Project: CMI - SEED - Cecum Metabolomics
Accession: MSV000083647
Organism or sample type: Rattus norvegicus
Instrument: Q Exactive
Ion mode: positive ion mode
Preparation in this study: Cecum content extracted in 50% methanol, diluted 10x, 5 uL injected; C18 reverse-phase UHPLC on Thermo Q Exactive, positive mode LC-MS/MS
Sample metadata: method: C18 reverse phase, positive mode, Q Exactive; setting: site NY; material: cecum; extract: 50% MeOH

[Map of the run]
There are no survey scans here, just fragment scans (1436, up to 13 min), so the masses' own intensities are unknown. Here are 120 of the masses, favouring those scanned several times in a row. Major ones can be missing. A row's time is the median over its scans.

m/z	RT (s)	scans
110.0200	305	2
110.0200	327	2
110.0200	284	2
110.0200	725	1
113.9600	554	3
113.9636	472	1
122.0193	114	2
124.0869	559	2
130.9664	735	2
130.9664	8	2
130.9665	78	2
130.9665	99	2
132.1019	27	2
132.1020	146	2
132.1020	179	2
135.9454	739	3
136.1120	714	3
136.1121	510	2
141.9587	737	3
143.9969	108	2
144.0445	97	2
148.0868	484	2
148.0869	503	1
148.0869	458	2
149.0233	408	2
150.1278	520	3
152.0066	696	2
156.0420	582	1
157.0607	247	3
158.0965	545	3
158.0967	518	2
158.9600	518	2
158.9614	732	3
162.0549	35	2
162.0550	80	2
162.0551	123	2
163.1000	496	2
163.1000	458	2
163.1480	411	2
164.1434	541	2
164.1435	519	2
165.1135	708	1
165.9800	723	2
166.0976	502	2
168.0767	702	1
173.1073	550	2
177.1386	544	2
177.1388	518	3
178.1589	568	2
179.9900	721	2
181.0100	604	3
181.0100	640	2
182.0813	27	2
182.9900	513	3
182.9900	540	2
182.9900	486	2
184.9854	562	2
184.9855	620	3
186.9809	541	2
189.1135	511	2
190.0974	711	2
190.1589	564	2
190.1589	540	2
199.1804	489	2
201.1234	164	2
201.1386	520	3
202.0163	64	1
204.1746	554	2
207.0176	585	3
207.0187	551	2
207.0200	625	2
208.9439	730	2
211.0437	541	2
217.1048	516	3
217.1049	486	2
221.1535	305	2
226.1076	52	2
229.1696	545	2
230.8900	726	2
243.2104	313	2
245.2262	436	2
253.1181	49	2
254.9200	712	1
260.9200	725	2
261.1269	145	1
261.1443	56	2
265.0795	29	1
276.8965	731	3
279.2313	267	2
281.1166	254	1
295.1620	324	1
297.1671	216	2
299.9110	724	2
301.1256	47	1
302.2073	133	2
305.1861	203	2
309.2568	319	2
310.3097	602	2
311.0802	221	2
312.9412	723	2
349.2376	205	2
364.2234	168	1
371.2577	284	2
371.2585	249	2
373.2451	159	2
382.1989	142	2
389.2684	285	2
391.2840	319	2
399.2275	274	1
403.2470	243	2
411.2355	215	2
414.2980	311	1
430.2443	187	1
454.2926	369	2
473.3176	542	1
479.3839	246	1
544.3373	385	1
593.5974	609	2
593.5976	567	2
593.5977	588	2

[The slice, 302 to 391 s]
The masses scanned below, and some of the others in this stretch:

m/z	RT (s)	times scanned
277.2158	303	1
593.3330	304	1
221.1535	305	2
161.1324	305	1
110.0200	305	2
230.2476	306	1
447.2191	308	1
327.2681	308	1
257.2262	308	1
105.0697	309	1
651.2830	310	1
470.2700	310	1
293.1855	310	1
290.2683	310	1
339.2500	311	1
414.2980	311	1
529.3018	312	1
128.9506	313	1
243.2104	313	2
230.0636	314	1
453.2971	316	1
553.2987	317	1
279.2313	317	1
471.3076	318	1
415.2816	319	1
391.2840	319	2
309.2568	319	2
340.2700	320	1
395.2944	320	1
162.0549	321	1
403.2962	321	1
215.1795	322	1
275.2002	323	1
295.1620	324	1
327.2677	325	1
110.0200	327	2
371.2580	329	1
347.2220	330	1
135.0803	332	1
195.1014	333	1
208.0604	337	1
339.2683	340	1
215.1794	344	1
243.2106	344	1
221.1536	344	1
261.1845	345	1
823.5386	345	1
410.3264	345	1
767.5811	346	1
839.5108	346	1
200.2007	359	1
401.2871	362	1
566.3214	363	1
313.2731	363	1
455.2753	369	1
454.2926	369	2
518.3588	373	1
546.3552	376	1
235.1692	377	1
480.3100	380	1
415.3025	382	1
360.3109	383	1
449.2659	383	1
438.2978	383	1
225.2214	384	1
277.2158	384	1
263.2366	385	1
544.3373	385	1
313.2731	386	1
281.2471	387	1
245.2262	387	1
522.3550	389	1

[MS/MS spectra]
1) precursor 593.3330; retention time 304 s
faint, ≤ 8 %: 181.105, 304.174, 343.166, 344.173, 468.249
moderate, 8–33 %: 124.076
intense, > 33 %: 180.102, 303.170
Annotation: [M+H]+ of C33H44N4O6; best candidate, uncertain: Urobilinogen, CCC1=C(C)C(Cc2[nH]c(Cc3[nH]c(CC4NC(=O)C(C)=C4CC)c(C)c3CCC(=O)O)c(CCC(=O)O)c2C)NC1=O.
Peaks:
- 343.166 = C19H23N2O4+
- 303.170 = C17H23N2O3+
- 180.102 = C10H14NO2+
- 124.076 = C7H10NO+
Candidates for C33H44N4O6 [M+H]+, with the chance of each:
- Urobilinogen, CCC1=C(C)C(Cc2[nH]c(Cc3[nH]c(CC4NC(=O)C(C)=C4CC)c(C)c3CCC(=O)O)c(CCC(=O)O)c2C)NC1=O 65%
- CCC1=C(C)C(Cc2[nH]c(Cc3[nH]c(CC4NC(=O)C(CC)=C4C)c(C)c3CCC(=O)O)c(CCC(=O)O)c2C)NC1=O 6%
- not listed 29%

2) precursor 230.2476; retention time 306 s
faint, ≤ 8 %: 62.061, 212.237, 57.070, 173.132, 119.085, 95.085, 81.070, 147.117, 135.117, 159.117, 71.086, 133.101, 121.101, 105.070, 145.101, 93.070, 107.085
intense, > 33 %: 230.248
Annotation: Ion formula C14H32NO+; adduct and structure open.

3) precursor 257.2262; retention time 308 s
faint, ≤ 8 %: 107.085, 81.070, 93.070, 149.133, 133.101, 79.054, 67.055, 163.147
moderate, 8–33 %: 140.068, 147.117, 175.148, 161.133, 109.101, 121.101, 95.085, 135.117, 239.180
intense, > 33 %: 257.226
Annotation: Ion formula C19H29+; adduct and structure open.
Peaks:
- 257.226 = C19H29+ (precursor)
- 175.148 = C13H19+ loss of C6H10
- 163.147 = C12H19+ loss of C7H10
- 161.133 = C12H17+ loss of C7H12
- 149.133 = C11H17+ loss of C8H12
- 147.117 = C11H15+ loss of C8H14
- 135.117 = C10H15+ loss of C9H14
- 133.101 = C10H13+ loss of C9H16
- 121.101 = C9H13+ loss of C10H16
- 109.101 = C8H13+ loss of C11H16
- 107.085 = C8H11+ loss of C11H18
- 95.085 = C7H11+ loss of C12H18
- 93.070 = C7H9+ loss of C12H20
- 81.070 = C6H9+ loss of C13H20
- 79.054 = C6H7+ loss of C13H22
- 67.055 = C5H7+ loss of C14H22
Candidates, with the chance of each:
- Androstane-3,17-diol, CC12CCC3C(CCC4CC(O)CCC43C)C1CCC2O as [M+H-2H2O]+ 16%
- CC12CCCC1C1CC=C3CC(O)CCC3(C)C1CC2 as [M+H-H2O]+ 9%
- CC12CCCC=C1CCC1C2CCC2(C)C(O)CCC12 as [M+H-H2O]+ 9%
- not listed 66%

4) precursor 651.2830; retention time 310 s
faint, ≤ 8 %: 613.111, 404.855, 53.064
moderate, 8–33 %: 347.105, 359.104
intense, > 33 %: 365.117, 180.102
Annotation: Ranked ion formulas (unconfirmed): C40H40N2NaO5+ 0.43. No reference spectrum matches.

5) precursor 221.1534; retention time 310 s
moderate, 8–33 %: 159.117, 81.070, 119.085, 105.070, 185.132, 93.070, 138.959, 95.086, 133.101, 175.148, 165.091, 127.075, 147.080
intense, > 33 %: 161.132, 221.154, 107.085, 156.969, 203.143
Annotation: C14H21O2+; most likely C14H20O2 as [M+H]+. No structure assigned.
Peaks:
- 221.154 = C14H21O2+ (precursor)
- 203.143 = C14H19O+ loss of H2O
- 185.132 = C14H17+ loss of 2 H2O
- 175.148 = C13H19+ loss of CH2O2
- 165.091 = C10H13O2+ loss of C4H8
- 161.132 = C12H17+ loss of C2H4O2
- 159.117 = C12H15+ loss of C2H6O2
- 147.080 = C10H11O+ loss of C4H10O
- 133.101 = C10H13+ loss of C4H8O2
- 127.075 = C7H11O2+ loss of C7H10
- 119.085 = C9H11+ loss of C5H10O2
- 107.085 = C8H11+ loss of C6H10O2
- 105.070 = C8H9+ loss of C6H12O2
- 95.086 = C7H11+ loss of C7H10O2
- 93.070 = C7H9+ loss of C7H12O2
- 81.070 = C6H9+ loss of C8H12O2

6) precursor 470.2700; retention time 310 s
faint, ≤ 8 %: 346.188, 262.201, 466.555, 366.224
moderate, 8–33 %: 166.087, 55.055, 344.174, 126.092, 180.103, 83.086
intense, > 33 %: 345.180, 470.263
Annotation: Fragments with one fitting formula: 166.087 C9H12NO2+, 126.092 C7H12NO+, 83.086 C6H11+, 55.055 C4H7+. No confident formula. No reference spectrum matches.

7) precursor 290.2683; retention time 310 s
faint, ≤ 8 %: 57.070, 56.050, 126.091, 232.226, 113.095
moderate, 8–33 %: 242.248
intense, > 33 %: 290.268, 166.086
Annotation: Ion formula probably C16H36NO3+.
Peaks:
- 290.268 = C16H36NO3+ (precursor)
- 242.248 = C15H32NO+ loss of CH4O2
- 232.226 = C13H30NO2+ loss of C3H6O
- 126.091 = C7H12NO+
- 113.095 = C7H13O+
- 57.070 = C4H9+
- 56.050 = C3H6N+
Candidates for C16H36NO3 [M]+, with the chance of each:
- dodecyl-hydroxy-bis(2-hydroxyethyl)azanium, CCCCCCCCCCCC[N+](O)(CCO)CCO 31%
- CCCCCCCCCCCC[N+](CO)(CO)CCO (in silico) 6%
- not listed 63%

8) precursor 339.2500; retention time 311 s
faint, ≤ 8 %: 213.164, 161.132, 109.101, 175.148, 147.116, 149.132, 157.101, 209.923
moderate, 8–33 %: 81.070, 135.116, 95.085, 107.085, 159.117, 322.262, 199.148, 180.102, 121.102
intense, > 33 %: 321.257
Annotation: Ion formula probably C18H36NaO4+. This spectrum alone may not be enough to confirm it.

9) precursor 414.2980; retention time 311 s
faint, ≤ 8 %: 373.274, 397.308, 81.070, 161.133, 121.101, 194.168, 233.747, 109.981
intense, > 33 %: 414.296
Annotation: Fragments with one fitting formula: 161.133 C12H17+, 121.101 C9H13+, 81.070 C6H9+. Ranked ion formulas (unconfirmed): C26H40NO3+ 0.11. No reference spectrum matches.

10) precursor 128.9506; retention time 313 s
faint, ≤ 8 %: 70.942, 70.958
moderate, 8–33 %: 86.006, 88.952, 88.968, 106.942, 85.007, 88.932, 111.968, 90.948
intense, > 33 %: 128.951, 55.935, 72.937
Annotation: Reads as inorganic or metal-containing ion.

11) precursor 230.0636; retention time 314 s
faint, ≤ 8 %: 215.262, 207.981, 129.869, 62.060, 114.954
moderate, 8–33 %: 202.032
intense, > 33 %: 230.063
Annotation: Ion formula C13H12NOS+; adduct and structure open. A better scan would help confirm this.
Peaks:
- 230.063 = C13H12NOS+ (precursor)
- 202.032 = C11H8NOS+ loss of C2H4
Candidates for C13H11NOS [M+H]+, with the chance of each:
- CCN1C(=O)c2cccc3c(S)ccc1c23 (in silico) 12%
- not listed 88%

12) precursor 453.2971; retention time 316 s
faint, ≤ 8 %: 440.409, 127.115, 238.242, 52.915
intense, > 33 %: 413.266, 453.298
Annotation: Ion formula probably C27H42NaO4+. This ion alone may not settle the call.
Peaks:
- 453.298 = C27H42NaO4+ (precursor)
- 413.266 = C24H38NaO4+ loss of C3H4

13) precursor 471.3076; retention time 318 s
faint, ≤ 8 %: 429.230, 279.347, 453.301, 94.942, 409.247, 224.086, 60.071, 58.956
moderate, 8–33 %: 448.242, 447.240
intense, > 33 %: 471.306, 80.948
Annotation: Ion formula probably C27H44NaO5+. A better scan would help confirm this.

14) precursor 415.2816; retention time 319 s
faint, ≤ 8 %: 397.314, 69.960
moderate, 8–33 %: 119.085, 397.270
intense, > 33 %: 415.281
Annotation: Ion formula probably C24H40NaO4+.
Peaks:
- 415.281 = C24H40NaO4+ (precursor)
- 397.270 = C24H38NaO3+ loss of H2O
- 119.085 = C9H11+

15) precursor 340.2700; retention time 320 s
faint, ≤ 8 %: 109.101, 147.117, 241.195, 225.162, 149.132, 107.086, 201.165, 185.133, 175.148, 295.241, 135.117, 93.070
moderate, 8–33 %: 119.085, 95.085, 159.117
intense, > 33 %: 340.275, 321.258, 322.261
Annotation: Fragments with one fitting formula: 149.132 C11H17+, 135.117 C10H15+, 119.085 C9H11+, 109.101 C8H13+, 107.086 C8H11+, 95.085 C7H11+, 93.070 C7H9+. No confident formula. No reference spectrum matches.

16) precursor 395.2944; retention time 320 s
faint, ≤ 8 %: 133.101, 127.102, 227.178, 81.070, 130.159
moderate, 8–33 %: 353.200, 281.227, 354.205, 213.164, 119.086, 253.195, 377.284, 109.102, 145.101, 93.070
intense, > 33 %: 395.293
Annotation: Ion formula probably C27H39O2+.
Peaks:
- 395.293 = C27H39O2+ (precursor)
- 377.284 = C27H37O+ loss of H2O
- 281.227 = C21H29+ loss of C6H10O2
- 253.195 = C19H25+ loss of C8H14O2
- 213.164 = C16H21+ loss of C11H18O2
- 145.101 = C11H13+
- 133.101 = C10H13+
- 119.086 = C9H11+
- 109.102 = C8H13+
- 93.070 = C7H9+
- 81.070 = C6H9+
Candidates, with the chance of each:
- Calcipotriol, C=C1C(=CC=C2CCCC3(C)C2CCC3C(C)C=CC(O)C2CC2)CC(O)CC1O as [M+H-H2O]+ 22%
- C=C1C(=CC=C2CCCC3(C)C2CCC3C(C)C#CC=C(C)C)CC(O)CC1O as [M+H]+ 9%
- C=C1CCC(O)CC1=CC=C1CCCC2(C)C(C(C)CC#CC(C)(C)O)=CCC12 as [M+H]+ 8%
- C=C1CCC(O)CC1=CC=C1CCCC2(C)C1CCC2C(C)C=CC(=O)C1CC1 as [M+H]+ 5%
- C=C1C(=CC=C2CCCC3(C)C2CCC3C(C)CC#CC(C)(C)O)CC(O)CC1O as [M+H-H2O]+ 3%
- not listed 53%

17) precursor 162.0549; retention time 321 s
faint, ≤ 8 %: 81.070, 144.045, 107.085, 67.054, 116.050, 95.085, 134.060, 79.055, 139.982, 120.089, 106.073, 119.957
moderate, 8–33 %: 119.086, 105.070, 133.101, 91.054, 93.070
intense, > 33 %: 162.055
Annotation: C9H8NO2+; most likely C9H7NO2 as [M+H]+. No structure assigned.

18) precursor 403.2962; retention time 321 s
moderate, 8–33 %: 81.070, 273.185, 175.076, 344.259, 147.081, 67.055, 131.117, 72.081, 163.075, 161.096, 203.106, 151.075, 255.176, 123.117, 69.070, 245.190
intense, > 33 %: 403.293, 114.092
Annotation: Ion formula probably C24H39N2O3+.
Peaks:
- 403.293 = C24H39N2O3+ (precursor)
- 344.259 = C22H34NO2+ loss of C2H5NO
- 273.185 = C18H25O2+ loss of C6H14N2O
- 245.190 = C17H25O+ loss of C7H14N2O2
- 203.106 = C13H15O2+
- 175.076 = C11H11O2+
- 163.075 = C10H11O2+
- 161.096 = C11H13O+
- 151.075 = C9H11O2+
- 147.081 = C10H11O+
- 131.117 = C6H15N2O+
- 123.117 = C9H15+
- 114.092 = C6H12NO+
- 81.070 = C6H9+
- 72.081 = C4H10N+
- 69.070 = C5H9+
- 67.055 = C5H7+

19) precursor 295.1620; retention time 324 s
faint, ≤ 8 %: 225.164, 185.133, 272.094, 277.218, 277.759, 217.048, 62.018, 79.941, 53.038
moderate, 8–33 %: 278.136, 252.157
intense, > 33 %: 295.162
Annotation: Ion formula probably C13H24N2NaO4+. A better scan would help confirm this.
Peaks:
- 295.162 = C13H24N2NaO4+ (precursor)
- 278.136 = C13H21NNaO4+ loss of NH3
- 252.157 = C12H23NNaO3+ loss of HNCO
- 53.038 = C4H5+

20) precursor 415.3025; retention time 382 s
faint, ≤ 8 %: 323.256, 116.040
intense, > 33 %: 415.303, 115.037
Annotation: C21H44NaO6+; most likely C21H44O6 as [M+Na]+. No structure assigned.
Peaks:
- 415.303 = C21H44NaO6+ (precursor)
- 323.256 = C18H36NaO3+ loss of C3H8O3
- 115.037 = C3H8NaO3+

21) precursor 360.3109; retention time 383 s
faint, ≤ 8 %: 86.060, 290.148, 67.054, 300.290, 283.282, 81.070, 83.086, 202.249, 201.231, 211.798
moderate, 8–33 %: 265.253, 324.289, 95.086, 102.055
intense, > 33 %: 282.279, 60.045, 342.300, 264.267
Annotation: Level 3: C20H41NO4 | [M+H]+ | Cer 20:0;O3 or isomer.
Peaks:
- 342.300 = C20H40NO3+ loss of H2O
- 324.289 = C20H38NO2+ loss of 2 H2O
- 300.290 = C18H38NO2+ loss of C2H4O2
- 282.279 = C18H36NO+ loss of C2H6O3
- 265.253 = C18H33O+
- 264.267 = C18H34N+
- 102.055 = C4H8NO2+
- 95.086 = C7H11+
- 86.060 = C4H8NO+
- 83.086 = C6H11+
- 81.070 = C6H9+
- 67.054 = C5H7+
- 60.045 = C2H6NO+

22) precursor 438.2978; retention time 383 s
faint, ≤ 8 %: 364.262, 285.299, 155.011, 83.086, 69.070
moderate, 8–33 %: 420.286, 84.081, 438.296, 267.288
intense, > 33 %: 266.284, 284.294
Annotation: C21H44NO6P, seen as [M+H]+: LPE O-16:1.
Peaks:
- 438.296 = C21H45NO6P+ (precursor)
- 420.286 = C21H43NO5P+ loss of H2O
- 364.262 = C18H39NO4P+ loss of C3H6O2
- 284.294 = C18H38NO+ loss of C3H7O5P
- 266.284 = C18H36N+ loss of C3H9O6P
- 155.011 = C3H8O5P+
- 84.081 = C5H10N+
- 83.086 = C6H11+

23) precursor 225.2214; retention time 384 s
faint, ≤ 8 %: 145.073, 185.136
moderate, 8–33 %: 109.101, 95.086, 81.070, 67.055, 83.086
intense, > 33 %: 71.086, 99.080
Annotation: Ion formula C15H29O+; adduct and structure open.
Peaks:
- 109.101 = C8H13+ loss of C7H16O
- 99.080 = C6H11O+ loss of C9H18
- 95.086 = C7H11+ loss of C8H18O
- 83.086 = C6H11+ loss of C9H18O
- 81.070 = C6H9+ loss of C9H20O
- 71.086 = C5H11+ loss of C10H18O
- 67.055 = C5H7+ loss of C10H22O

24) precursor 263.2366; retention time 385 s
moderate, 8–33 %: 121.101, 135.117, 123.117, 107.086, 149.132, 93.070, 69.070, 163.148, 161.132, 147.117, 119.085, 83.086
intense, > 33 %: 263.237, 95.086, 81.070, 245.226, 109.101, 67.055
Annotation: Ion formula C18H31O+; adduct and structure open.
Peaks:
- 263.237 = C18H31O+ (precursor)
- 245.226 = C18H29+ loss of H2O
- 163.148 = C12H19+ loss of C6H12O
- 161.132 = C12H17+ loss of C6H14O
- 149.132 = C11H17+ loss of C7H14O
- 147.117 = C11H15+ loss of C7H16O
- 135.117 = C10H15+ loss of C8H16O
- 123.117 = C9H15+ loss of C9H16O
- 121.101 = C9H13+ loss of C9H18O
- 119.085 = C9H11+ loss of C9H20O
- 109.101 = C8H13+ loss of C10H18O
- 107.086 = C8H11+ loss of C10H20O
- 95.086 = C7H11+ loss of C11H20O
- 93.070 = C7H9+ loss of C11H22O
- 83.086 = C6H11+ loss of C12H20O
- 81.070 = C6H9+ loss of C12H22O
- 69.070 = C5H9+ loss of C13H22O
- 67.055 = C5H7+ loss of C13H24O

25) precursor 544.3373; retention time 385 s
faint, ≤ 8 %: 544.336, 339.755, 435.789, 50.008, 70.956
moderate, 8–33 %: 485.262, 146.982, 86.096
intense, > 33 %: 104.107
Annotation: C26H52NNaO7P+; most likely C26H52NO7P as [M+Na]+. No structure assigned. Likely class: Glycerophospholipids.
Peaks:
- 544.336 = C26H52NNaO7P+ (precursor)
- 485.262 = C23H43NaO7P+ loss of C3H9N
- 146.982 = C2H5NaO4P+
- 104.107 = C5H14NO+
- 86.096 = C5H12N+

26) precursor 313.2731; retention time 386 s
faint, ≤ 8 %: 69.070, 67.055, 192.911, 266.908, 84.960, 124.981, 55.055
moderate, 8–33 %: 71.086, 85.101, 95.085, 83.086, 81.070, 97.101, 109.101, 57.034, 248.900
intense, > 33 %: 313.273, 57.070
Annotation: Ion formula C19H37O3+; adduct and structure open. Likely class: Glycerolipids.
Peaks:
- 313.273 = C19H37O3+ (precursor)
- 109.101 = C8H13+
- 97.101 = C7H13+
- 95.085 = C7H11+
- 85.101 = C6H13+
- 83.086 = C6H11+
- 81.070 = C6H9+
- 71.086 = C5H11+
- 69.070 = C5H9+
- 67.055 = C5H7+
- 57.070 = C4H9+
- 57.034 = C3H5O+
- 55.055 = C4H7+

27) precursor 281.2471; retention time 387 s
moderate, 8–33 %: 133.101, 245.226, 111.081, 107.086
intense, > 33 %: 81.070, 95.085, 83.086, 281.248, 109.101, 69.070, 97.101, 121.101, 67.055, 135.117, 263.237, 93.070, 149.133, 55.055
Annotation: Ion formula C18H33O2+; adduct and structure open.
Peaks:
- 281.248 = C18H33O2+ (precursor)
- 263.237 = C18H31O+ loss of H2O
- 245.226 = C18H29+ loss of 2 H2O
- 149.133 = C11H17+ loss of C7H16O2
- 135.117 = C10H15+ loss of C8H18O2
- 133.101 = C10H13+
- 121.101 = C9H13+ loss of C9H20O2
- 111.081 = C7H11O+ loss of C11H22O
- 109.101 = C8H13+ loss of C10H20O2
- 107.086 = C8H11+ loss of C10H22O2
- 97.101 = C7H13+ loss of C11H20O2
- 95.085 = C7H11+ loss of C11H22O2
- 93.070 = C7H9+ loss of C11H24O2
- 83.086 = C6H11+ loss of C12H22O2
- 81.070 = C6H9+
- 69.070 = C5H9+
- 67.055 = C5H7+
- 55.055 = C4H7+

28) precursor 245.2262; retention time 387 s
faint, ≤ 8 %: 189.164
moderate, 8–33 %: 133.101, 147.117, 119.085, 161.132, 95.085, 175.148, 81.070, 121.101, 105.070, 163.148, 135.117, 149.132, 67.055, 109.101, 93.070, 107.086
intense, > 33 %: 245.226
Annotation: Ion formula C18H29+; adduct and structure open.
Peaks:
- 245.226 = C18H29+ (precursor)
- 189.164 = C14H21+ loss of C4H8
- 175.148 = C13H19+ loss of C5H10
- 163.148 = C12H19+ loss of C6H10
- 161.132 = C12H17+ loss of C6H12
- 149.132 = C11H17+ loss of C7H12
- 147.117 = C11H15+ loss of C7H14
- 135.117 = C10H15+ loss of C8H14
- 133.101 = C10H13+ loss of C8H16
- 121.101 = C9H13+ loss of C9H16
- 119.085 = C9H11+ loss of C9H18
- 109.101 = C8H13+ loss of C10H16
- 107.086 = C8H11+ loss of C10H18
- 105.070 = C8H9+ loss of C10H20
- 95.085 = C7H11+ loss of C11H18
- 93.070 = C7H9+ loss of C11H20
- 81.070 = C6H9+ loss of C12H20
- 67.055 = C5H7+ loss of C13H22

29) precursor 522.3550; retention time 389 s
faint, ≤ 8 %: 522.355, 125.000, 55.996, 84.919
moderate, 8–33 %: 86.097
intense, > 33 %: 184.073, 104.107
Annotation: Appears at about the same time as scan 25, and the two masses fit one molecule, C26H52NO7P, as [M+Na]+ there and [M+H]+ here. LPC 18:1, C26H52NO7P, [M+H]+; lysophosphatidylcholine by its class-specific fragments.
Peaks:
- 522.355 = C26H53NO7P+ (precursor)
- 184.073 = C5H15NO4P+
- 125.000 = C2H6O4P+
- 104.107 = C5H14NO+
- 86.097 = C5H12N+

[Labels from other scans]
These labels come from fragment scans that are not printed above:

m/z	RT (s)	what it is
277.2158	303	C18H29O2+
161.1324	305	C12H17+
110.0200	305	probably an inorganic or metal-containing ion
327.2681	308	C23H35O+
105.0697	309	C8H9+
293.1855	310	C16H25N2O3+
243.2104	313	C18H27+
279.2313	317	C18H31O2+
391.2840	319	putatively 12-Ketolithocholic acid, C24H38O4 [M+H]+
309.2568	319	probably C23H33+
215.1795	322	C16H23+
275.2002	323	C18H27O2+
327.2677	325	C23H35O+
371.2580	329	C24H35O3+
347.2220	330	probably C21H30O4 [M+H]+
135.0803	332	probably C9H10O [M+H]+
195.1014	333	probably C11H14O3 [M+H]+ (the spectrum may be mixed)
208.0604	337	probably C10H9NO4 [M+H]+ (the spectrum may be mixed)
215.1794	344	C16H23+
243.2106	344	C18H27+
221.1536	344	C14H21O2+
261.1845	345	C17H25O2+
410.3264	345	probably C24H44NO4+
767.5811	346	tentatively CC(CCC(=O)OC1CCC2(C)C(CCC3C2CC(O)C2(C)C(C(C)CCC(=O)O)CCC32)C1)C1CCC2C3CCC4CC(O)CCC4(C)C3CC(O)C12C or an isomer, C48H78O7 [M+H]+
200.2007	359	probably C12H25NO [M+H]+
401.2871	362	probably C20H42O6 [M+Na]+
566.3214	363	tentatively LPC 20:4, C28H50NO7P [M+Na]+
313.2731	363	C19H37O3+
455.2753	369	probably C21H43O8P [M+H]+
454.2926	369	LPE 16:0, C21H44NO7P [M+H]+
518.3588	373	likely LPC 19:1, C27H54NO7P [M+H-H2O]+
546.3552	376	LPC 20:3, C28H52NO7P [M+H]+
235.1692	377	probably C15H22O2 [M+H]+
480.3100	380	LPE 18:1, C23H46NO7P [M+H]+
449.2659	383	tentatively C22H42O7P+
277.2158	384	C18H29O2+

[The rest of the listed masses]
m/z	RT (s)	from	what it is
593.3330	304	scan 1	tentatively Urobilinogen, C33H44N4O6 [M+H]+
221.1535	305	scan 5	probably C14H20O2 [M+H]+
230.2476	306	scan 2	probably C14H32NO+
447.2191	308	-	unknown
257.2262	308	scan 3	C19H29+
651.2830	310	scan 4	unknown
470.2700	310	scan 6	unknown
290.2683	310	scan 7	tentatively C16H36NO3+
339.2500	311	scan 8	tentatively C18H36NaO4+
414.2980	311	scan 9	unknown
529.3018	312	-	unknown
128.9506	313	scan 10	probably an inorganic or metal-containing ion
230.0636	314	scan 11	probably C13H12NOS+
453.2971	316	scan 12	tentatively C27H42NaO4+
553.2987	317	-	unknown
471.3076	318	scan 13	tentatively C27H44NaO5+
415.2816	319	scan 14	tentatively C24H40NaO4+
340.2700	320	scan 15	unknown
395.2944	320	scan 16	tentatively C27H39O2+
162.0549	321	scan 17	probably C9H7NO2 [M+H]+
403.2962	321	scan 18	tentatively C24H39N2O3+
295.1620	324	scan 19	tentatively C13H24N2NaO4+
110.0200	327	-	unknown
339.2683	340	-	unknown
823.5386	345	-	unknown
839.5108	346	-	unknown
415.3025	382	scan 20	probably C21H44O6 [M+Na]+
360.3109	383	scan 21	tentatively Cer 20:0;O3 or an isomer, C20H41NO4 [M+H]+
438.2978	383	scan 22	putatively LPE O-16:1, C21H44NO6P [M+H]+
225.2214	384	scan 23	C15H29O+
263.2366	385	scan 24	C18H31O+
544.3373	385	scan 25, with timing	probably [M+Na]+ of the molecule that gives 522.3550 (LPC 18:1)
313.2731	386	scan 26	C19H37O3+
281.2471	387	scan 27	C18H33O2+
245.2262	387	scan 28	C18H29+
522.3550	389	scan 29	LPC 18:1, C26H52NO7P [M+H]+

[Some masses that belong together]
- At 389 s, 2 masses probably come from one molecule, LPC 18:1 (C26H52NO7P): 522.3550 [M+H]+ and 544.3373 [M+Na]+.